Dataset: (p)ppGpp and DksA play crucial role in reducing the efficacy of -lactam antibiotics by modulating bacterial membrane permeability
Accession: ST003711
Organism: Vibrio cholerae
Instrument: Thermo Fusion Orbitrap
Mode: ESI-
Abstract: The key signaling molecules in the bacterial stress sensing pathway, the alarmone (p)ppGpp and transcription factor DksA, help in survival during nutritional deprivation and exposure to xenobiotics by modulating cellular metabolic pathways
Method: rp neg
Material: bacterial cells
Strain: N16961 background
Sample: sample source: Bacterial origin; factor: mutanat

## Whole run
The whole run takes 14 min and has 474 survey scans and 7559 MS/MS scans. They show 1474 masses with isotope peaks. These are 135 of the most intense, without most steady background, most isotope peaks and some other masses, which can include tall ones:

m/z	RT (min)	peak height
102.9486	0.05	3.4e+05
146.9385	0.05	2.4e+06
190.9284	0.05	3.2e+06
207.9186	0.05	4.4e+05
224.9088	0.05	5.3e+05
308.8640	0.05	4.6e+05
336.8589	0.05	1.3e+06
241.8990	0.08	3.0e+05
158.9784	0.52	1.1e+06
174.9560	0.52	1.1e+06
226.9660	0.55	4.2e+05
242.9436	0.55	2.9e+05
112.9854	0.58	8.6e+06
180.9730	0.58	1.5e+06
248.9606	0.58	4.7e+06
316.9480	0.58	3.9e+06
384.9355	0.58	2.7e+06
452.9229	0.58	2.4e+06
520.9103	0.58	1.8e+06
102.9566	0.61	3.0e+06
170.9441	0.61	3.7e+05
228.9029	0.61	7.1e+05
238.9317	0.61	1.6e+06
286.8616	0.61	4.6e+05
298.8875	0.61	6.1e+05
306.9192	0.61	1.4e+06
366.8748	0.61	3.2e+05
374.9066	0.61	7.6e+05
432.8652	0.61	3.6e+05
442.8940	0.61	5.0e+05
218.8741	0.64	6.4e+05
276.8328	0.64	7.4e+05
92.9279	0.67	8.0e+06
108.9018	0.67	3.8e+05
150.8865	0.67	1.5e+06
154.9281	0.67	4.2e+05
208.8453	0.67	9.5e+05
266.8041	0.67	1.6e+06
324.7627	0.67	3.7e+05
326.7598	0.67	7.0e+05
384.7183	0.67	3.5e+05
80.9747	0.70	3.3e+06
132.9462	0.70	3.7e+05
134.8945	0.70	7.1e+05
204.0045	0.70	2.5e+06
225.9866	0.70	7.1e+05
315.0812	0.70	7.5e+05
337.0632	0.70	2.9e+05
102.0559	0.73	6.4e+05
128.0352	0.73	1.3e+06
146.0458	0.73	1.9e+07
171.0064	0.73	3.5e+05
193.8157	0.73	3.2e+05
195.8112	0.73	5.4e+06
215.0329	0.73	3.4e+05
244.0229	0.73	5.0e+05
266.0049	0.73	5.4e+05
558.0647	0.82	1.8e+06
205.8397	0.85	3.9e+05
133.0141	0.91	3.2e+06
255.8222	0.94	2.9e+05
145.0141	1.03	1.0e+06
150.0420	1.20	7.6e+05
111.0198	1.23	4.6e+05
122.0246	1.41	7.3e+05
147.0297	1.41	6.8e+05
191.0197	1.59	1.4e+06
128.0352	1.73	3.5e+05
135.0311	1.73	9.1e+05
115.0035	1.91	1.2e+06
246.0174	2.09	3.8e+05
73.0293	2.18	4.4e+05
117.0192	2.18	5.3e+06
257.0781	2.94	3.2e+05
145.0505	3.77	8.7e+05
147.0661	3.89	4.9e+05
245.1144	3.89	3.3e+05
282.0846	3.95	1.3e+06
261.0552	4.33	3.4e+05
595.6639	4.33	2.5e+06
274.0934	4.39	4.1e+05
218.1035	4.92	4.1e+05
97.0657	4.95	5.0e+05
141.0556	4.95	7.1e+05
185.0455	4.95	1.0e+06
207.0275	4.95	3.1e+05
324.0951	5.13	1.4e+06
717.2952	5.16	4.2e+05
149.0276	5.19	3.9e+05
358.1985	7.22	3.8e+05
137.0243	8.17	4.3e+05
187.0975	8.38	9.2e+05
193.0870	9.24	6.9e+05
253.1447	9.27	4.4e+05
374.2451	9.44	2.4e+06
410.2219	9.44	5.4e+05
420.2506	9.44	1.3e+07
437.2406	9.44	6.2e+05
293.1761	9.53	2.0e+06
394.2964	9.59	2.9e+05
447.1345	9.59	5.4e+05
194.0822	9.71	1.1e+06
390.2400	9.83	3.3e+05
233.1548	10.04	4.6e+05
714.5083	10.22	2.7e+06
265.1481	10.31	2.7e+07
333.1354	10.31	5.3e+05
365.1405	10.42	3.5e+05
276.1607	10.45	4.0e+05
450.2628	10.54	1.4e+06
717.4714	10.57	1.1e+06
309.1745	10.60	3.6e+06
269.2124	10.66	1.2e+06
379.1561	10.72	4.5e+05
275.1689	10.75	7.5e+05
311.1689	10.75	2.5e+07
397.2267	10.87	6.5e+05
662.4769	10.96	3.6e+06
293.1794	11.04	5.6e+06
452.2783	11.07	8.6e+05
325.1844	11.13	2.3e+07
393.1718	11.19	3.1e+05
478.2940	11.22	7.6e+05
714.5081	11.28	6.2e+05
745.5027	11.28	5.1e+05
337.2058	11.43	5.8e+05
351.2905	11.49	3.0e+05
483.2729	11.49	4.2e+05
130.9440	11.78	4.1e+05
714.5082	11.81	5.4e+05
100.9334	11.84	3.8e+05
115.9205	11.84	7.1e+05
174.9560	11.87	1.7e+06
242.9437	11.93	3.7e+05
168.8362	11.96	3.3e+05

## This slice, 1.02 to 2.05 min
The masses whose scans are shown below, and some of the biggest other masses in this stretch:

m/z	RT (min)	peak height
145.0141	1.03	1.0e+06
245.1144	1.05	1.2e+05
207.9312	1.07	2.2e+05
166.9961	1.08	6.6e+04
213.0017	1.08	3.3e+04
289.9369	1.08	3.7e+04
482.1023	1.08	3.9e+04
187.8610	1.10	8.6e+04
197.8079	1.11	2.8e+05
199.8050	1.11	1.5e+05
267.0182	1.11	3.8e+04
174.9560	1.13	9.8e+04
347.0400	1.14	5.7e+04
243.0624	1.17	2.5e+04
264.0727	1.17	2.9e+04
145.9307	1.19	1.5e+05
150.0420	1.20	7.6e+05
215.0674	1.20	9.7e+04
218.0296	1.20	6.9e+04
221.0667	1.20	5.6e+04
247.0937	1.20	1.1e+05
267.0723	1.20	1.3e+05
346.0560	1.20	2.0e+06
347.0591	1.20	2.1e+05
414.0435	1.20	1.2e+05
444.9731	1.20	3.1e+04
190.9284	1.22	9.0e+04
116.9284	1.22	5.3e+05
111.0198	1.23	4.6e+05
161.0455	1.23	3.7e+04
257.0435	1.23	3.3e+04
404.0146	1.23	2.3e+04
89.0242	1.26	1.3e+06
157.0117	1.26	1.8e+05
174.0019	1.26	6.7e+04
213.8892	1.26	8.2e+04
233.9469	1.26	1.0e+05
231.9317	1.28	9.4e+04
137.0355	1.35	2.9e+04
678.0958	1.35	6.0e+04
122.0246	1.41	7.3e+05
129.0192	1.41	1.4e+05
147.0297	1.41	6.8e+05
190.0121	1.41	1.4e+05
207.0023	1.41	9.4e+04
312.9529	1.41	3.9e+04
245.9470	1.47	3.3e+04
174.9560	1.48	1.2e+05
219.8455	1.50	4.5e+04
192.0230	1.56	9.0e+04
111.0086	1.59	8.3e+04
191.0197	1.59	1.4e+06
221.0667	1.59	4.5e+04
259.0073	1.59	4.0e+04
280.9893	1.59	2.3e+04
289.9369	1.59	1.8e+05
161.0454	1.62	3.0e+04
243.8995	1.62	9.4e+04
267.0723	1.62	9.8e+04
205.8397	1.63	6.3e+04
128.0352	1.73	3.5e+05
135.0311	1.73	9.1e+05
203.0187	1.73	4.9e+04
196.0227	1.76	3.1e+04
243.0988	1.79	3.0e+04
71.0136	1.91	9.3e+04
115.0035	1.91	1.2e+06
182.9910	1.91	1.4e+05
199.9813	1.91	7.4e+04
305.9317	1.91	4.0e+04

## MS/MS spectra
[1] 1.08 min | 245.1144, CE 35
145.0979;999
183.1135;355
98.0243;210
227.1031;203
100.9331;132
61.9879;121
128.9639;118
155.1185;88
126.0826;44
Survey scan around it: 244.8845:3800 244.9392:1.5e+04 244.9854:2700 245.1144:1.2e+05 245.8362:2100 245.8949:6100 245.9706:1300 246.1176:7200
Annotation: The ion is C10H17N2O5-. Class: Carboxylic acids and derivatives.
Peak assignments: 98.0243 C4H4NO2- loss of C6H13NO3 | 145.0979 C6H13N2O2- loss of C4H4O3 | 155.1185 C8H15N2O- loss of C2H2O4 | 183.1135 C9H15N2O2- loss of CH2O3 | 227.1031 C10H15N2O4- loss of H2O

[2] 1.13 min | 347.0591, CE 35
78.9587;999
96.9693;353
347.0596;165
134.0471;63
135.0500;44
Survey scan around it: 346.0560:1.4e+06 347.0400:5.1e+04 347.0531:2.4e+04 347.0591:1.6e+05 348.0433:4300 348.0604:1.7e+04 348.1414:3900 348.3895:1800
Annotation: [M-H]- of C10H14N5O7P, probably adenosine 5'-monophosphate, Nc1ncnc2c1ncn2C1OC(COP(=O)(O)O)C(O)C1O. Class: Purine nucleotides. What was isolated is the M+1 isotope of that ion.

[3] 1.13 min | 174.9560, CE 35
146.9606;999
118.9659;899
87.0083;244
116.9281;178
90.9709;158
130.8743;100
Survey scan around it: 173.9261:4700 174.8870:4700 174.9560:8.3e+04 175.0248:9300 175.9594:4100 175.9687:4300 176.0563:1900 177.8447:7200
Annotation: Probably not a sample metabolite as such: calcium adduct ion, CaC3H3O6-.

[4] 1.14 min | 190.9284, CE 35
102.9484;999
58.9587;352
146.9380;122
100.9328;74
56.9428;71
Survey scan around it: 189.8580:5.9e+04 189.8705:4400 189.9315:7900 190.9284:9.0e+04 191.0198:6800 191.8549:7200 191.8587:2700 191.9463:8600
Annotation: Reads as inorganic or metal-containing ion.

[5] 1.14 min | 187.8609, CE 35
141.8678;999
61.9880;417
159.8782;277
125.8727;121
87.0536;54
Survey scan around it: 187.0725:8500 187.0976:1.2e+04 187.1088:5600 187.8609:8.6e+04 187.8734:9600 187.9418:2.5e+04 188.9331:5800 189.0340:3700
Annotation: Reads as inorganic or metal-containing ion.

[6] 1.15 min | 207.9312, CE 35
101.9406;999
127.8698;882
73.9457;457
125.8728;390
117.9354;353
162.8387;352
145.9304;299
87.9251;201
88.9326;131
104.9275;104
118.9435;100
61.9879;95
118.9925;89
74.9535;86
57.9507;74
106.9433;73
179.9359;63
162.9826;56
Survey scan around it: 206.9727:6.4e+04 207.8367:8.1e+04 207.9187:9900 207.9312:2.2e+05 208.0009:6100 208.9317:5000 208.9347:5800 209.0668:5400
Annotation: Reads as inorganic or metal-containing ion.

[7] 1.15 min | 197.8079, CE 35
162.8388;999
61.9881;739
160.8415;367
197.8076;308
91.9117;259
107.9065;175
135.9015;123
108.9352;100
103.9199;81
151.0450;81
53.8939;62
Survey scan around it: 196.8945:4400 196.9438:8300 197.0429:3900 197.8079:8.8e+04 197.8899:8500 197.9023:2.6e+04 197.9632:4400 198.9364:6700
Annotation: Reads as inorganic or metal-containing ion. A better scan would help confirm this.

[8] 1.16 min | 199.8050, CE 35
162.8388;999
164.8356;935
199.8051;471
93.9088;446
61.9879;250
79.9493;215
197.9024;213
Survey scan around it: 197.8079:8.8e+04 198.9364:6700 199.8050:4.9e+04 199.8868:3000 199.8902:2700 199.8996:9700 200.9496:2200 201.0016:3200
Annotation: Reads as inorganic or metal-containing ion.

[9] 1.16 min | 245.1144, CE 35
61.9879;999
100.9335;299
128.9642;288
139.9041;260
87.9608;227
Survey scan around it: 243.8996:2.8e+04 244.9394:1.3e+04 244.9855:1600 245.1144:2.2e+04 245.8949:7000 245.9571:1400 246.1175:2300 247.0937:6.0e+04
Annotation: Tentative composition C10H17N2O5-. Some main peaks are unassigned, so the spectrum may be mixed.

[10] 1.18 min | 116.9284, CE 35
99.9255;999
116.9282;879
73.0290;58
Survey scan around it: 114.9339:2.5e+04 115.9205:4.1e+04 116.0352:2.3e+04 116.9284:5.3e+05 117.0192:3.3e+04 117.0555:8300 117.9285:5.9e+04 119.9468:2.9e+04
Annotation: Reads as inorganic or metal-containing ion.

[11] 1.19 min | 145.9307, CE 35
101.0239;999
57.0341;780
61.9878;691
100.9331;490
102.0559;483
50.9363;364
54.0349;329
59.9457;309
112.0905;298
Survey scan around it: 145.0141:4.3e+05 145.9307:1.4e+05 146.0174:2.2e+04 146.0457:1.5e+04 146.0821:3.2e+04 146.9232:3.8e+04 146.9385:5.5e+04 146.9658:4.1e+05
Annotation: Reads as inorganic or metal-containing ion. A better scan would help confirm this.

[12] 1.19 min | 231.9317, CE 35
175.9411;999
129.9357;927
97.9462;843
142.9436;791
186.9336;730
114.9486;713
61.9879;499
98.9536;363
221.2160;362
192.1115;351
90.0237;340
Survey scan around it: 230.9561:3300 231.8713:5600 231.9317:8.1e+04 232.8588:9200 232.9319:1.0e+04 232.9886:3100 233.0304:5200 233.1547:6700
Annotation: Reads as inorganic or metal-containing ion.

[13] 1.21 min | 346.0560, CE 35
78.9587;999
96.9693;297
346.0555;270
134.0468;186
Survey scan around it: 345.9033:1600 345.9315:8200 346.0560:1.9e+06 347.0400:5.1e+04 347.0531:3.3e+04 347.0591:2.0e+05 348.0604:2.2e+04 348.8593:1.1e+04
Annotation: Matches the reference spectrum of adenosine 5'-monophosphate. Formula C10H14N5O7P, ion [M-H]-, structure Nc1ncnc2c1ncn2C1OC(COP(=O)(O)O)C(O)C1O. The isomer 3'-AMP (Nc1ncnc2c1ncn2C1OC(CO)C(OP(=O)(O)O)C1O) fits about as well. (Nucleosides, nucleotides, and analogues > Purine nucleotides).
Peak assignments: 78.9587 O3P- | 96.9693 H2O4P- | 134.0468 C5H4N5- | 346.0555 precursor

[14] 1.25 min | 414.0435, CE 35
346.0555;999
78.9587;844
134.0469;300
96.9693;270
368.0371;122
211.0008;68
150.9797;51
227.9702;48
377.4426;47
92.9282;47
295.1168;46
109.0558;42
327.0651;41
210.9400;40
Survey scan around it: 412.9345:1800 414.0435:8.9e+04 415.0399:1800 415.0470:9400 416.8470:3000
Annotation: Elutes with scan 13, and together they fit one molecule, C10H14N5O7P, as [M-H]- there and [M-H+HCOONa]- here. That would make the ion C11H14N5NaO9P-.
Peak assignments: 78.9587 O3P- | 96.9693 H2O4P- | 210.9400 C2N2O8P- | 346.0555 C10H13N5O7P- loss of CHNaO2 | 368.0371 C10H12N5NaO7P- loss of CH2O2

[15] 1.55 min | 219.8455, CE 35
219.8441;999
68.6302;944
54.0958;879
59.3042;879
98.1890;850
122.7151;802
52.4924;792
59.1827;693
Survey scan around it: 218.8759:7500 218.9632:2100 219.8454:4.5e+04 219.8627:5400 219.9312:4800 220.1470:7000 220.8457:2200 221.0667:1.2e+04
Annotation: Reads as inorganic or metal-containing ion. A better scan would help confirm this.

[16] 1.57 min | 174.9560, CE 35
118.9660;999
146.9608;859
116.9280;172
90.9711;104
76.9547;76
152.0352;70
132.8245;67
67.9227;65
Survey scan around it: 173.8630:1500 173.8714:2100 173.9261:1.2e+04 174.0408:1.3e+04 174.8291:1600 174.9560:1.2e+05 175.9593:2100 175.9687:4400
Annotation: Probably not a sample metabolite as such: calcium adduct ion, CaC3H3O6-.

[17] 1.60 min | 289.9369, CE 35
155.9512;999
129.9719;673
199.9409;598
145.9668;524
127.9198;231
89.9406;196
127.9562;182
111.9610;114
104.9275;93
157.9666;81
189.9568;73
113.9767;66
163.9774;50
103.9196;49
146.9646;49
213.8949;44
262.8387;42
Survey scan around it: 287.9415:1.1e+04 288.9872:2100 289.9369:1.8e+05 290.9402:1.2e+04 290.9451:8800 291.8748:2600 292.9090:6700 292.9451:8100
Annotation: Reads as inorganic or metal-containing ion.

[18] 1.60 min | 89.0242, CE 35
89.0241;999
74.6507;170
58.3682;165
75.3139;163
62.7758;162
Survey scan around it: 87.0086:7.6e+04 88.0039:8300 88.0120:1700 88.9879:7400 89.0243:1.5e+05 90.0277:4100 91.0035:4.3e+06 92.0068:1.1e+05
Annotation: The ion is C3H5O3-. A better scan would help confirm this.

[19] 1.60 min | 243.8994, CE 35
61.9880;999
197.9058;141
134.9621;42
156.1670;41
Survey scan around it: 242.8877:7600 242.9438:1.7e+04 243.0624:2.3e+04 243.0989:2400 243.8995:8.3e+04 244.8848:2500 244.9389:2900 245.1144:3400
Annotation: Reads as inorganic or metal-containing ion. A better scan would help confirm this.

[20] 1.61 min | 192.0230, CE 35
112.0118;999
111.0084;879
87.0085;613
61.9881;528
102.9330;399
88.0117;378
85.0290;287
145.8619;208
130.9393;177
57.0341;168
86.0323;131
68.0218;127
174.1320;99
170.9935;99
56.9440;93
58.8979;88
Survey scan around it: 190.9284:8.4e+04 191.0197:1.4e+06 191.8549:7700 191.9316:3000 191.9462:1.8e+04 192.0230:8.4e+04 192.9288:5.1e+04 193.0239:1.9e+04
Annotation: The ion is C6H7O7-. What was isolated is the M+1 isotope of that ion.

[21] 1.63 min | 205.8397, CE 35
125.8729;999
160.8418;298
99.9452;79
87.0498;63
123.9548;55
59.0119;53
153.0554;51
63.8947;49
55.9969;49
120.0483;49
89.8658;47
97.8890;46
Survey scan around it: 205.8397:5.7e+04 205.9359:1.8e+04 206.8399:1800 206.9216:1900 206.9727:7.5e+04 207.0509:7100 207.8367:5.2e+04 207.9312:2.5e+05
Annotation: Reads as inorganic or metal-containing ion.

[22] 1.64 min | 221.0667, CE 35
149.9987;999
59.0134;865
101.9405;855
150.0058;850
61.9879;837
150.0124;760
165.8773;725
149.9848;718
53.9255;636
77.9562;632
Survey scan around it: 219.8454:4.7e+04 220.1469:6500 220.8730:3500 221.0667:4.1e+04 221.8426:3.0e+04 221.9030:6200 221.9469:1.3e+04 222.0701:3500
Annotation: Tentative composition C8H13O7-. Some main peaks are unassigned, so the spectrum may be mixed.

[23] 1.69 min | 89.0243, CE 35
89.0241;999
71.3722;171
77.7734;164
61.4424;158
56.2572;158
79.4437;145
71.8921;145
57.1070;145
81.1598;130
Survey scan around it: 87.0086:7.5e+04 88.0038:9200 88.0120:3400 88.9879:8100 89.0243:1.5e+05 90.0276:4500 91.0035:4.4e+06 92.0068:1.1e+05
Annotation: Tentative composition C3H5O3-. A better scan would help confirm this. Some main peaks are unassigned, so the spectrum may be mixed.

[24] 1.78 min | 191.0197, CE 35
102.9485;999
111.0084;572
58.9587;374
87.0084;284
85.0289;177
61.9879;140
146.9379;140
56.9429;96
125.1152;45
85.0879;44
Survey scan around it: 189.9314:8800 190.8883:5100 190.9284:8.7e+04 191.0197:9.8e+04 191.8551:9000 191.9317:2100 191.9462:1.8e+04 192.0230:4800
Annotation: The ion is C6H7O7-. A better scan would help confirm this. Some main peaks are unassigned, so the spectrum may be mixed.

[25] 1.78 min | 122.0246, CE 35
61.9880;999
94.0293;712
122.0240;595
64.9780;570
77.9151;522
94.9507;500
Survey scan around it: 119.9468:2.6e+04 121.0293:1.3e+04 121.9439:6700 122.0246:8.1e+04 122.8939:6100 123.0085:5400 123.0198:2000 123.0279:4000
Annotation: Tentative composition C6H4NO2-. A better scan would help confirm this. Some main peaks are unassigned, so the spectrum may be mixed.

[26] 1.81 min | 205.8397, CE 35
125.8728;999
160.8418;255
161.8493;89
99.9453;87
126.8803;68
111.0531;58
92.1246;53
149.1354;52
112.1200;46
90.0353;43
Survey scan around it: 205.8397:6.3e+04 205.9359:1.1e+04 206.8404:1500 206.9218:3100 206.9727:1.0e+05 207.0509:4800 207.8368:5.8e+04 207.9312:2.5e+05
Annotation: Reads as inorganic or metal-containing ion.

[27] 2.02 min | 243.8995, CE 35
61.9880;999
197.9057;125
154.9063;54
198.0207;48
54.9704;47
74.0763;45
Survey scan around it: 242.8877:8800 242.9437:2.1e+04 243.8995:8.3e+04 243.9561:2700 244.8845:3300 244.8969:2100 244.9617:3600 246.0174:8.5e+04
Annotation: Reads as inorganic or metal-containing ion. A better scan would help confirm this.

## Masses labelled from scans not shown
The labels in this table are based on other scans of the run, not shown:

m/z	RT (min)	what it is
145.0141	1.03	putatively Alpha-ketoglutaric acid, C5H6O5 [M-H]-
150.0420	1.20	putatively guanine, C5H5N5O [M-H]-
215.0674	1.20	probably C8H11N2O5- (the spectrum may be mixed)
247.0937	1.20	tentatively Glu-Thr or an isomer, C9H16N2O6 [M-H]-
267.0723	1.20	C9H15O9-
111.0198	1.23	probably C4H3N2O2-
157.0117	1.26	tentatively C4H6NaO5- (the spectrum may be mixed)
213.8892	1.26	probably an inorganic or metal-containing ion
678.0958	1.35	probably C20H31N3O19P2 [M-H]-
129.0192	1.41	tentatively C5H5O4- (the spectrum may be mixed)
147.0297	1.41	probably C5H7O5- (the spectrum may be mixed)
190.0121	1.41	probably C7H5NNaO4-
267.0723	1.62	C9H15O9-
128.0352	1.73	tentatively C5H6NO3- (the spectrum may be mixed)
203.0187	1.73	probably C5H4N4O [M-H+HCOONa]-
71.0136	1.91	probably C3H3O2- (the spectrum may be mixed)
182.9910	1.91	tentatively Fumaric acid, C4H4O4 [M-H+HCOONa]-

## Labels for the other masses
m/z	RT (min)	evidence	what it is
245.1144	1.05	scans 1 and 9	C10H17N2O5-
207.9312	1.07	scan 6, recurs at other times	probably an inorganic or metal-containing ion (perhaps background, or a peak's tail)
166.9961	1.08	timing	probably [M+Na-2H]- of the molecule that gives 145.0141 (putatively Alpha-ketoglutaric acid)
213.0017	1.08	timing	probably [M-H+HCOONa]- of the molecule that gives 145.0141 (putatively Alpha-ketoglutaric acid)
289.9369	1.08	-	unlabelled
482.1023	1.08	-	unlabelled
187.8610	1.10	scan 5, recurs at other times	probably an inorganic or metal-containing ion (perhaps background, or a peak's tail)
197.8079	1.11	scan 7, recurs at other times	probably an inorganic or metal-containing ion (perhaps background, or a peak's tail)
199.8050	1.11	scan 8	probably an inorganic or metal-containing ion
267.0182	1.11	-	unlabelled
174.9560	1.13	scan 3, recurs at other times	probably a calcium adduct ion (perhaps background, or a peak's tail)
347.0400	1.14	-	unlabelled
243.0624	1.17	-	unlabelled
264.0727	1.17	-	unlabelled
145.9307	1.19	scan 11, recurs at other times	probably an inorganic or metal-containing ion (perhaps background, or a peak's tail)
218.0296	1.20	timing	probably [M-H+HCOONa]- of the molecule that gives 150.0420 (putatively guanine)
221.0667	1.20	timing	probably [M-H]- of the molecule that gives 267.0723 (C8H14O7)
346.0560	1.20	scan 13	putatively adenosine 5'-monophosphate or an isomer, C10H14N5O7P [M-H]-
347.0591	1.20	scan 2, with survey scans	probably an isotope peak of 346.0560
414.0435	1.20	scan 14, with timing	probably [M-H+HCOONa]- of the molecule that gives 346.0560 (putatively adenosine 5'-monophosphate or an isomer)
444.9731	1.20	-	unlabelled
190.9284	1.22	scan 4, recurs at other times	probably an inorganic or metal-containing ion (perhaps background, or a peak's tail)
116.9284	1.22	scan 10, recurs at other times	probably an inorganic or metal-containing ion (perhaps background, or a peak's tail)
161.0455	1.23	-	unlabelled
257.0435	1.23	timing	probably [M+Cl]- of the molecule that gives 267.0723 (C8H14O7)
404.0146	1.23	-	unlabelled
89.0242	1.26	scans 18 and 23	probably C3H5O3-
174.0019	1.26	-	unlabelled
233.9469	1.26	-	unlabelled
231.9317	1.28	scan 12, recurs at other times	probably an inorganic or metal-containing ion (perhaps background, or a peak's tail)
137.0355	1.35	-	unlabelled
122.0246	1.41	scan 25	tentatively C6H4NO2- (the spectrum may be mixed)
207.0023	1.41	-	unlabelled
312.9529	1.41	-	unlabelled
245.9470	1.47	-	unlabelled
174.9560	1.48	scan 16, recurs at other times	probably a calcium adduct ion (perhaps background, or a peak's tail)
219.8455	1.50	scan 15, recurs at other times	probably an inorganic or metal-containing ion (perhaps background, or a peak's tail)
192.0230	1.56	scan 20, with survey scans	probably an isotope peak of 191.0197
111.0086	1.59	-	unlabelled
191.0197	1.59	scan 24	probably C6H7O7- (the spectrum may be mixed)
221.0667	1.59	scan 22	tentatively C8H13O7- (the spectrum may be mixed)
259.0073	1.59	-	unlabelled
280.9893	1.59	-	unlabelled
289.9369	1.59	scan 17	probably an inorganic or metal-containing ion
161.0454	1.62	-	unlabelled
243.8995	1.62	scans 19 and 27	probably an inorganic or metal-containing ion
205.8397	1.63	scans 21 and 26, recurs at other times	probably an inorganic or metal-containing ion (perhaps background, or a peak's tail)
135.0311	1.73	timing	probably [M-H]- of the molecule that gives 203.0187 (C5H4N4O)
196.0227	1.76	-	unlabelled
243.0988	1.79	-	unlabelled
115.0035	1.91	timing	probably [M-H]- of the molecule that gives 182.9910 (tentatively Fumaric acid)
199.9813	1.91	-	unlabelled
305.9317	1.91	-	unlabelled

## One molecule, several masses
- At 1.03 min, 3 masses probably come from one molecule, putatively Alpha-ketoglutaric acid (C5H6O5): 145.0141 [M-H]-, 166.9961 [M+Na-2H]- and 213.0017 [M-H+HCOONa]-.
- At 1.20 min, 2 masses probably come from one molecule, putatively adenosine 5'-monophosphate or an isomer (C10H14N5O7P): 346.0560 [M-H]- and 414.0435 [M-H+HCOONa]-.
- At 1.20 min, 2 masses probably come from one molecule, putatively guanine (C5H5N5O): 150.0420 [M-H]- and 218.0296 [M-H+HCOONa]-.
- At 1.20 min, 3 masses probably come from one molecule, C8H14O7: 267.0723 [M+HCOO]-, 221.0667 [M-H]- and 257.0435 [M+Cl]-.
- At 1.73 min, 2 masses probably come from one molecule, C5H4N4O: 203.0187 [M-H+HCOONa]- and 135.0311 [M-H]-.
- At 1.91 min, 2 masses probably come from one molecule, tentatively Fumaric acid (C4H4O4): 182.9910 [M-H+HCOONa]- and 115.0035 [M-H]-.